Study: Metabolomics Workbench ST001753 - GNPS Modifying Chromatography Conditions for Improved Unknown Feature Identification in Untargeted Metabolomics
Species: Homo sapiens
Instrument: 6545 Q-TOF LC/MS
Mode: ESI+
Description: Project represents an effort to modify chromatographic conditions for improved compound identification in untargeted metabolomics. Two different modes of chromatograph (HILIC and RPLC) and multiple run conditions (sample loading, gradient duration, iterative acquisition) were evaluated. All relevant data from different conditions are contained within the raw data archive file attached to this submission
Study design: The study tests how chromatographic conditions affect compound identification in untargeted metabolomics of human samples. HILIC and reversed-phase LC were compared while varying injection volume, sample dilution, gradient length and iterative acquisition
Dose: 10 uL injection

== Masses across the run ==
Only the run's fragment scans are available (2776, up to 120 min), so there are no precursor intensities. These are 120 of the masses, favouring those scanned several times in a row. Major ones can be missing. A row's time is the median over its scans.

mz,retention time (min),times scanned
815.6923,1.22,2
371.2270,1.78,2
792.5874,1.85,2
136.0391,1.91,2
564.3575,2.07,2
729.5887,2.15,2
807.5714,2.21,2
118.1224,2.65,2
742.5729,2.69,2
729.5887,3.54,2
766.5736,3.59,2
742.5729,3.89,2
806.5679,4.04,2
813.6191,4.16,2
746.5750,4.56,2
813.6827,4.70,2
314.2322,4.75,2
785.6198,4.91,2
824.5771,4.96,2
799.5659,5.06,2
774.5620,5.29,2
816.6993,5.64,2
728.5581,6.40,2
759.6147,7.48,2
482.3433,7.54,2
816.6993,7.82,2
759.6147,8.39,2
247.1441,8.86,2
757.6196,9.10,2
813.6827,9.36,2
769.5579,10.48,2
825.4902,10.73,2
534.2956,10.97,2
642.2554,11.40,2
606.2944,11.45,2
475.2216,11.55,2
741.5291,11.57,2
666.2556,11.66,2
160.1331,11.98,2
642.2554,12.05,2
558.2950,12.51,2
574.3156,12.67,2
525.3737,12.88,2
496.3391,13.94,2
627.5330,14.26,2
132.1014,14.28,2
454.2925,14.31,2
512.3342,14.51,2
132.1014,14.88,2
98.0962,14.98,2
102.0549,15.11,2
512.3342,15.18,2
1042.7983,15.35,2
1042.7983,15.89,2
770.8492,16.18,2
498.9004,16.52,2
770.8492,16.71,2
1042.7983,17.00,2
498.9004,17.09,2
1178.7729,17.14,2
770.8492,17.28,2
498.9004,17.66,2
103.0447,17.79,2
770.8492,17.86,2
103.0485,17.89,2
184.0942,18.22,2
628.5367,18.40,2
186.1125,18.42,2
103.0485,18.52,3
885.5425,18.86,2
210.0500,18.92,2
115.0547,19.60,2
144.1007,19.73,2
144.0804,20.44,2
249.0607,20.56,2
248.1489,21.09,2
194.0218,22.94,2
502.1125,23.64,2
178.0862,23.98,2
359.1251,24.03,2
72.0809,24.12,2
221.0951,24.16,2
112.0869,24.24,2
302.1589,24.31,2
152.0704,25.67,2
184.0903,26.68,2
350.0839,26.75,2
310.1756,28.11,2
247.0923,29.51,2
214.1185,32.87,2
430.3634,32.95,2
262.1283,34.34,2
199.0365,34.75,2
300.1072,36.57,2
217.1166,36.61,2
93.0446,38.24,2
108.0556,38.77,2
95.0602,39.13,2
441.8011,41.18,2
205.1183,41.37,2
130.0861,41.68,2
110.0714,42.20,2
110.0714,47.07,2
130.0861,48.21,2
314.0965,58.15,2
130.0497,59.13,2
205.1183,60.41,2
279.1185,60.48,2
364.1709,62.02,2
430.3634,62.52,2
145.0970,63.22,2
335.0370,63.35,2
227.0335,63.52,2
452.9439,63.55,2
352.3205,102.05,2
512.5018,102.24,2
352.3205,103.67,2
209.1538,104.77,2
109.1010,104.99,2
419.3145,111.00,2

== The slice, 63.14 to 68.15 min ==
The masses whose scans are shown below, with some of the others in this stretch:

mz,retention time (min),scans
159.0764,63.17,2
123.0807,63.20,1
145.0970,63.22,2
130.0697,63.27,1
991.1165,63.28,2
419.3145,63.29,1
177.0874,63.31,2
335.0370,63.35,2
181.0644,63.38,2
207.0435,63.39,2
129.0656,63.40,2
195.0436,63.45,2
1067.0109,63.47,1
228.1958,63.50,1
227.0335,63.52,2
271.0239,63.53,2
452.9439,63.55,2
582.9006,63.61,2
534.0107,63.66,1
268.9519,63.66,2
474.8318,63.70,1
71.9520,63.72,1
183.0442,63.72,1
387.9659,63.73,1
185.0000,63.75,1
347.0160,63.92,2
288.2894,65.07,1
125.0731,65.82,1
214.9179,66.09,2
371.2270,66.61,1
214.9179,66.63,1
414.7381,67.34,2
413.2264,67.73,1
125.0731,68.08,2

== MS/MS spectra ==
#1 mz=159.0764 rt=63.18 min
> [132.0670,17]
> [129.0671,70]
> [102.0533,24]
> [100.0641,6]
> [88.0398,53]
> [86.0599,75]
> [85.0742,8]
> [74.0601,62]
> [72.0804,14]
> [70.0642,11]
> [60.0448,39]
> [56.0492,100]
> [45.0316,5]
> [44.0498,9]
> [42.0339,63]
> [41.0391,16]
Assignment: C6H11N2O3+; most likely C6H10N2O3 as [M+H]+. No structure assigned. Estimated probability 0.84.
Fragment ions: 88.0398: C3H6NO2+ loss of C3H5NO; 86.0599: C4H8NO+ loss of C2H3NO2; 74.0601: C3H8NO+ loss of C3H3NO2; 72.0804: C4H10N+ loss of C2HNO3; 70.0642: C4H8N+ loss of C2H3NO3; 60.0448: C2H6NO+ loss of C4H5NO2; 56.0492: C3H6N+; 44.0498: C2H6N+; 42.0339: C2H4N+; 41.0391: C3H5+

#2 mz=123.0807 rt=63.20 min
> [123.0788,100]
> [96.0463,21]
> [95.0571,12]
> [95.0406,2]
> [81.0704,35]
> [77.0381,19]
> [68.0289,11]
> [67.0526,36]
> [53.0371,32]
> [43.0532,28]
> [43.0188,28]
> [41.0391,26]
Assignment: Tentative composition C8H11O+. This spectrum alone may not be enough to confirm it. Estimated probability 0.83.
Fragment ions: 123.0788: C8H11O+ (precursor); 81.0704: C6H9+ loss of C2H2O; 77.0381: C6H5+ loss of C2H6O; 43.0532: C3H7+ loss of C5H4O; 43.0188: C2H3O+ loss of C6H8; 41.0391: C3H5+ loss of C5H6O

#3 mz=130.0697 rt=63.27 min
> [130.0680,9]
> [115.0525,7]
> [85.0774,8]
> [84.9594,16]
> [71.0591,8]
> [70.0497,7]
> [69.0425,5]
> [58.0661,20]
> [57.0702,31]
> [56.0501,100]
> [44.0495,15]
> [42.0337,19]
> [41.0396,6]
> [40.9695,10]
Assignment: Low-mass fragments fit 57.0702 C4H9+, 44.0495 C2H6N+, 42.0337 C2H4N+. No formula scored well. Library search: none.

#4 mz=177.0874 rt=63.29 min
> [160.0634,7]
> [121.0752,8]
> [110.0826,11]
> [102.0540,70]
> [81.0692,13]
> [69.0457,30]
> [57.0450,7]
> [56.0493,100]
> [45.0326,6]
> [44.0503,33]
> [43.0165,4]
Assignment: Low-mass fragments fit 81.0692 C6H9+, 57.0450 C2H5N2+, 56.0493 C3H6N+. No formula scored well. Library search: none.

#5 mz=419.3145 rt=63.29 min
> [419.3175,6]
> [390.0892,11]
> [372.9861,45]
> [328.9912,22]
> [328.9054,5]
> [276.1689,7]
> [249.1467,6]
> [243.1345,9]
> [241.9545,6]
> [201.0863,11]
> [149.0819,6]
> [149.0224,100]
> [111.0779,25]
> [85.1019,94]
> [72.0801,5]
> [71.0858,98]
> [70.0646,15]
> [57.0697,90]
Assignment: Low-mass fragments fit 149.0819 C7H9N4+, 72.0801 C4H10N+, 71.0858 C5H11+, 70.0646 C4H8N+, 57.0697 C4H9+. Possible markers: 70.0646 (proline immonium). No formula scored well. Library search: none.

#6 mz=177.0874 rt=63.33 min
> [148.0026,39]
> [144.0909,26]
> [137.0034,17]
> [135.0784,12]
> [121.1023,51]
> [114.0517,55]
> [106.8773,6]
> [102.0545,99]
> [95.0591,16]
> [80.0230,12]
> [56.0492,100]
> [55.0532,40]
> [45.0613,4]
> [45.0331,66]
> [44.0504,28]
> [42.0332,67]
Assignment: Losses from the precursor: C2H5NO2 to 102.0545. Low-mass fragments fit 102.0545 C4H8NO2+, 56.0492 C3H6N+, 45.0331 C2H5O+, 42.0332 C2H4N+. Formula candidates: C6H13N2O4+, score 0.11. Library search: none.

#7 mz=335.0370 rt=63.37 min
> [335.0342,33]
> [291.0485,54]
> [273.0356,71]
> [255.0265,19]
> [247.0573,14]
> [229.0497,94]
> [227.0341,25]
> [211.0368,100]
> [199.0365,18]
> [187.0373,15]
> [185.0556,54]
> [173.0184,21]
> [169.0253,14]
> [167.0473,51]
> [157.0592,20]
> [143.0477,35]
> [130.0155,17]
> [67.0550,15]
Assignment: Losses from the precursor: CO2 to 291.0485. No formula scored well. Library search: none.

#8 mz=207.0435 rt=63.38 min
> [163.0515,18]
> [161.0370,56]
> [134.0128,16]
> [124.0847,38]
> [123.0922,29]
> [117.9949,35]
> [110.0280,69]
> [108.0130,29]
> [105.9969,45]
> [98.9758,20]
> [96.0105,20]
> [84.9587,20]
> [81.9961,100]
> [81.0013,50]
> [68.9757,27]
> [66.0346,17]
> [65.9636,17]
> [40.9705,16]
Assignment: Losses from the precursor: CH2O2 to 161.0370. No formula scored well. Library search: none.

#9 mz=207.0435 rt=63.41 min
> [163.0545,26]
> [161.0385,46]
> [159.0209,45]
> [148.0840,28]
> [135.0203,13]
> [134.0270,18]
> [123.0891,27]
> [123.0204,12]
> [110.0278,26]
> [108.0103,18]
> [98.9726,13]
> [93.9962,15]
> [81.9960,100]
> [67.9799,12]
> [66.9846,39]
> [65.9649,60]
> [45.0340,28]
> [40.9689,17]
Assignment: Losses from the precursor: CO2 to 163.0545, CH2O2 to 161.0385. Low-mass fragments fit 163.0545 C13H7+, 45.0340 C2H5O+. No formula scored well. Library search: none.

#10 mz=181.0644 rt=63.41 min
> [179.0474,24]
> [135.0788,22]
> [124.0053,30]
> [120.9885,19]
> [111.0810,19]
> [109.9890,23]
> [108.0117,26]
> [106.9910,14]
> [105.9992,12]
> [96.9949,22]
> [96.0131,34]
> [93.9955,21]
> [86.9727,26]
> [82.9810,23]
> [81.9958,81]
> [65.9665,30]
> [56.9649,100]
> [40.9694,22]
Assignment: No formula scored well. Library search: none.

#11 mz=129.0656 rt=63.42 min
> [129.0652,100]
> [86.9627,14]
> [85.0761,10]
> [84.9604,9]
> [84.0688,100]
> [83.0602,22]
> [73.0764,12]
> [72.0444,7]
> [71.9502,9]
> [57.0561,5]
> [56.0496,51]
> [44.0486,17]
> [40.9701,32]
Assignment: Composition C5H9N2O2+; not identified further. Estimated probability 1.00.
Fragment ions: 129.0652: C5H9N2O2+ (precursor); 85.0761: C4H9N2+ loss of CO2; 83.0602: C4H7N2+ loss of CH2O2; 73.0764: C3H9N2+ loss of C2O2; 72.0444: C3H6NO+ loss of C2H3NO; 56.0496: C3H6N+ loss of C2H3NO2; 44.0486: C2H6N+ loss of C3H3NO2
Structure candidates for C5H8N2O2 [M+H]+, most likely first: 0.07 imidazolidine-1,3-dicarbaldehyde, O=CN1CCN(C=O)C1; 0.06 2-(2,3-dihydro-1H-imidazol-4-yl)acetic acid, O=C(O)CC1=CNCN1; 0.04 2-(4,5-dihydroimidazol-1-yl)acetic acid, O=C(O)CN1C=NCC1 (in silico); 0.83 none of these

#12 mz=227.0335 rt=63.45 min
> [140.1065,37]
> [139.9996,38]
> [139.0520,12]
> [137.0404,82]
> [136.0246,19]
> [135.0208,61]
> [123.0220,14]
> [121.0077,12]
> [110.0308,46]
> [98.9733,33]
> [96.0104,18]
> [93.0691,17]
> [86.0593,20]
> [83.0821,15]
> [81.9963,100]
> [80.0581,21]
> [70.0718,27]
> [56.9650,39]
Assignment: Low-mass fragments fit 86.0593 C4H8NO+. No formula scored well. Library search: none.

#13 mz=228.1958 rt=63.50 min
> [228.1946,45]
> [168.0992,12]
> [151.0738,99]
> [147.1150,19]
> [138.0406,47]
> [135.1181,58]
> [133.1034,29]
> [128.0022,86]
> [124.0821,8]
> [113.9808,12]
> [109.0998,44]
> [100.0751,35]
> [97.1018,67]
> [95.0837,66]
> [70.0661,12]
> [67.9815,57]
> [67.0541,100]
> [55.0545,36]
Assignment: Composition C13H26NO2+; not identified further. Much of the strong signal is not assigned to this ion.

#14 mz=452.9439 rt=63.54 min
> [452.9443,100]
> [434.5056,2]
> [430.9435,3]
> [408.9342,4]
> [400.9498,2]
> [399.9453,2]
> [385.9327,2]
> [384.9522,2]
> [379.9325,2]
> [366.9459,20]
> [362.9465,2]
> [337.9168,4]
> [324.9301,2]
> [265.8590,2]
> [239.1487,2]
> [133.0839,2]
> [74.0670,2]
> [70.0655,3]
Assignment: Likely inorganic or metal-containing ion. Estimated probability 0.65.

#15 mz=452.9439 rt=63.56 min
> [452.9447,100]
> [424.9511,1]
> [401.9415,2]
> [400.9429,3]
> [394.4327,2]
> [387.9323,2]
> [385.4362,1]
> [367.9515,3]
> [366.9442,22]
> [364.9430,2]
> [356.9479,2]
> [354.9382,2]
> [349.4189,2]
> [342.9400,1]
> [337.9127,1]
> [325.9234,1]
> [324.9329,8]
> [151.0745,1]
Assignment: Likely inorganic or metal-containing ion. Estimated probability 0.65.

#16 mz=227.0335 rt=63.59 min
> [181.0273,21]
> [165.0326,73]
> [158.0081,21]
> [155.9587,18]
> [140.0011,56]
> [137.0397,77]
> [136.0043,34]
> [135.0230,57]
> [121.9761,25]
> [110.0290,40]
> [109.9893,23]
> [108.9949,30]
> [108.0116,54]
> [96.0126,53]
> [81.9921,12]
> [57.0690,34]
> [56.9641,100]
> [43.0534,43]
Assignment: Losses from the precursor: CH2O2 to 181.0273. No formula scored well. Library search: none.

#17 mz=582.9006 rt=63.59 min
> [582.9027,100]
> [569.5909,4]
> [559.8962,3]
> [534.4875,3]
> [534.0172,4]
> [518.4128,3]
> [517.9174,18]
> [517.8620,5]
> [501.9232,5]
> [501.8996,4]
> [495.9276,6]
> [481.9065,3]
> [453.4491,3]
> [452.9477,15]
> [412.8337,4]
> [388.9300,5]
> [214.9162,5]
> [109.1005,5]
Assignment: Likely inorganic or metal-containing ion. Estimated probability 0.65.

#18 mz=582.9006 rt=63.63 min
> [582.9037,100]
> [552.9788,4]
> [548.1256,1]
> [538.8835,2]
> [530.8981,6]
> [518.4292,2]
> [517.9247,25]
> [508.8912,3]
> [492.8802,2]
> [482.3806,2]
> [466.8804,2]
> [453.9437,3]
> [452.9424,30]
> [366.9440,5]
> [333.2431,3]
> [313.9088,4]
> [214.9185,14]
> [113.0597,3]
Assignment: Likely inorganic or metal-containing ion. Estimated probability 0.65.

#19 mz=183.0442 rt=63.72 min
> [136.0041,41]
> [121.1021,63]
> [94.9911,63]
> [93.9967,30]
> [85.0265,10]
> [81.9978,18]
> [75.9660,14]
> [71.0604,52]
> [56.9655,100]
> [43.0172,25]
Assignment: Low-mass fragments fit 71.0604 C3H7N2+, 43.0172 C2H3O+. No formula scored well. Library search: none.

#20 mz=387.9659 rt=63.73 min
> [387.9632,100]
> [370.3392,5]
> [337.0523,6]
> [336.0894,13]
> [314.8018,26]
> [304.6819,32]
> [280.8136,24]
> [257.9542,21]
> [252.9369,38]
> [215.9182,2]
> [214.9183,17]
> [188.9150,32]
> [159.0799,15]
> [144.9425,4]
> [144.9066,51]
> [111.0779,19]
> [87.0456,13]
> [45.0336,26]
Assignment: Likely inorganic or metal-containing ion. Estimated probability 0.65.

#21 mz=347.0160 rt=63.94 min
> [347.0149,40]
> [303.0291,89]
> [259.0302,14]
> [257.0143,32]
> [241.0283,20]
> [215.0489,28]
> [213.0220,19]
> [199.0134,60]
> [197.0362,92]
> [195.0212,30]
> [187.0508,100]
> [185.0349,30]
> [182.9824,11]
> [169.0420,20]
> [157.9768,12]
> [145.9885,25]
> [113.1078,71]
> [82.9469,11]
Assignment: Low-mass fragments fit 113.1078 C6H13N2+. No formula scored well. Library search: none.

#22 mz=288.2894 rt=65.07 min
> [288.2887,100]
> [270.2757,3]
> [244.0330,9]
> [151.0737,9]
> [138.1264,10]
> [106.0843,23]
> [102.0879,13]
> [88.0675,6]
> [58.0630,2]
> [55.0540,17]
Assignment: Tentative composition C17H38NO2+.

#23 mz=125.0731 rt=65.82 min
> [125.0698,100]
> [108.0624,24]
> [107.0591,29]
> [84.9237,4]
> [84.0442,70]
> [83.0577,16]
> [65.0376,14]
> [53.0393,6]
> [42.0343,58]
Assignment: Low-mass fragments fit 42.0343 C2H4N+. No formula scored well. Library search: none.

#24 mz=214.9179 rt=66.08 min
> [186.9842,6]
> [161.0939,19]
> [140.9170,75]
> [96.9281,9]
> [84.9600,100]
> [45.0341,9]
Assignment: Likely inorganic or metal-containing ion. Estimated probability 0.80.

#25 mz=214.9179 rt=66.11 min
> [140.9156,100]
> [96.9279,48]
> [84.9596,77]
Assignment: Likely inorganic or metal-containing ion. Estimated probability 0.80.

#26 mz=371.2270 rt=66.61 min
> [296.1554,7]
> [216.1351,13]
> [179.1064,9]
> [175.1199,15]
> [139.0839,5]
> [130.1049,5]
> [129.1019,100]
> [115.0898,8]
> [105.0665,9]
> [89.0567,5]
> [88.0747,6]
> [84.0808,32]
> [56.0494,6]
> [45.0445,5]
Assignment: Low-mass fragments fit 129.1019 C6H13N2O+, 84.0808 C5H10N+, 56.0494 C3H6N+. Possible markers: 84.0808 (lysine or pipecolate immonium). No formula scored well. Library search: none.

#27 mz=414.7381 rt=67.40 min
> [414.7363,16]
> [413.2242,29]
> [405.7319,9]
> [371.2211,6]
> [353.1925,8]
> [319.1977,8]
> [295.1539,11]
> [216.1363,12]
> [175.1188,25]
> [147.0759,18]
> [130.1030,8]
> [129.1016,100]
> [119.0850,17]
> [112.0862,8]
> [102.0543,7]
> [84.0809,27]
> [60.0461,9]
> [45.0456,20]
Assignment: Low-mass fragments fit 147.0759 C5H11N2O3+, 119.0850 C9H11+, 112.0862 C5H10N3+, 102.0543 C4H8NO2+, 84.0809 C5H10N+. Possible markers: 84.0809 (lysine or pipecolate immonium). No formula scored well. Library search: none.

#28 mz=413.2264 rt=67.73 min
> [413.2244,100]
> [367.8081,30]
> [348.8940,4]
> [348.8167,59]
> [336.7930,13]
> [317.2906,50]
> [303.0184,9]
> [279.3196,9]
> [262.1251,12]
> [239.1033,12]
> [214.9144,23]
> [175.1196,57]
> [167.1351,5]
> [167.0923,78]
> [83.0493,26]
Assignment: Low-mass fragments fit 167.0923 C7H11N4O+, 83.0493 C5H7O+. No formula scored well. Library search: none.

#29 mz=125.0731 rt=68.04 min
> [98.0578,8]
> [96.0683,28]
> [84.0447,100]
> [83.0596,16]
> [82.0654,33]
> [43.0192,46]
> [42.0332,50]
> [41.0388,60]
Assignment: Tentative composition C6H9N2O+. Estimated probability 0.67.
Fragment ions: 84.0447: C4H6NO+ loss of C2H3N; 83.0596: C4H7N2+ loss of C2H2O; 82.0654: C5H8N+ loss of HNCO; 42.0332: C2H4N+ loss of C4H5NO; 41.0388: C3H5+ loss of C3H4N2O

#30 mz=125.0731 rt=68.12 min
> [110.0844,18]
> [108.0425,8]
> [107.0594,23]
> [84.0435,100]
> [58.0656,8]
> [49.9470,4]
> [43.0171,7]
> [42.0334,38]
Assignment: Low-mass fragments fit 58.0656 C3H8N+. No formula scored well. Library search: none.

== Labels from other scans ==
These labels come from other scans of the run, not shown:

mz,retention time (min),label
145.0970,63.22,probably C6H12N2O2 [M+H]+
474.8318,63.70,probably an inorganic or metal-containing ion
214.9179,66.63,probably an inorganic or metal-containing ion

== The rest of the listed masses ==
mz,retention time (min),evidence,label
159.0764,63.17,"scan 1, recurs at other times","probably C6H10N2O3 [M+H]+ (perhaps background, or a peak's tail)"
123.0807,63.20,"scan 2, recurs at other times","tentatively C8H11O+ (perhaps background, or a peak's tail)"
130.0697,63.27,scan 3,unknown
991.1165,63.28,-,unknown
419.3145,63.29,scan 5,unknown
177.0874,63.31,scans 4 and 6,unknown
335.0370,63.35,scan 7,unknown
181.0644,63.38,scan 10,unknown
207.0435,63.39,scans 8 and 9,unknown
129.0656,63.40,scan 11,C5H9N2O2+
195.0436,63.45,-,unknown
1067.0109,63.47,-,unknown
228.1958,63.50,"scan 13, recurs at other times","probably C13H26NO2+ (the spectrum may be mixed) (perhaps background, or a peak's tail)"
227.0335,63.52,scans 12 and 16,unknown
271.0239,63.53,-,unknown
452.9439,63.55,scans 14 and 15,probably an inorganic or metal-containing ion
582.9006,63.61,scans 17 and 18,probably an inorganic or metal-containing ion
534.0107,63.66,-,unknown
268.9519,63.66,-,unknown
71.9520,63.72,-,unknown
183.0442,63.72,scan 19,unknown
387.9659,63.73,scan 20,probably an inorganic or metal-containing ion
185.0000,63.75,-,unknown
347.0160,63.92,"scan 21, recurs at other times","unknown (perhaps background, or a peak's tail)"
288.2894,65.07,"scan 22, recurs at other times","tentatively C17H38NO2+ (perhaps background, or a peak's tail)"
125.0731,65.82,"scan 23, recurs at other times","unknown (perhaps background, or a peak's tail)"
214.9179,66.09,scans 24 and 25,probably an inorganic or metal-containing ion
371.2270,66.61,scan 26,unknown
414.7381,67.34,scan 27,unknown
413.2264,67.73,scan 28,unknown
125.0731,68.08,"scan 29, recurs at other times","tentatively C6H9N2O+ (perhaps background, or a peak's tail)"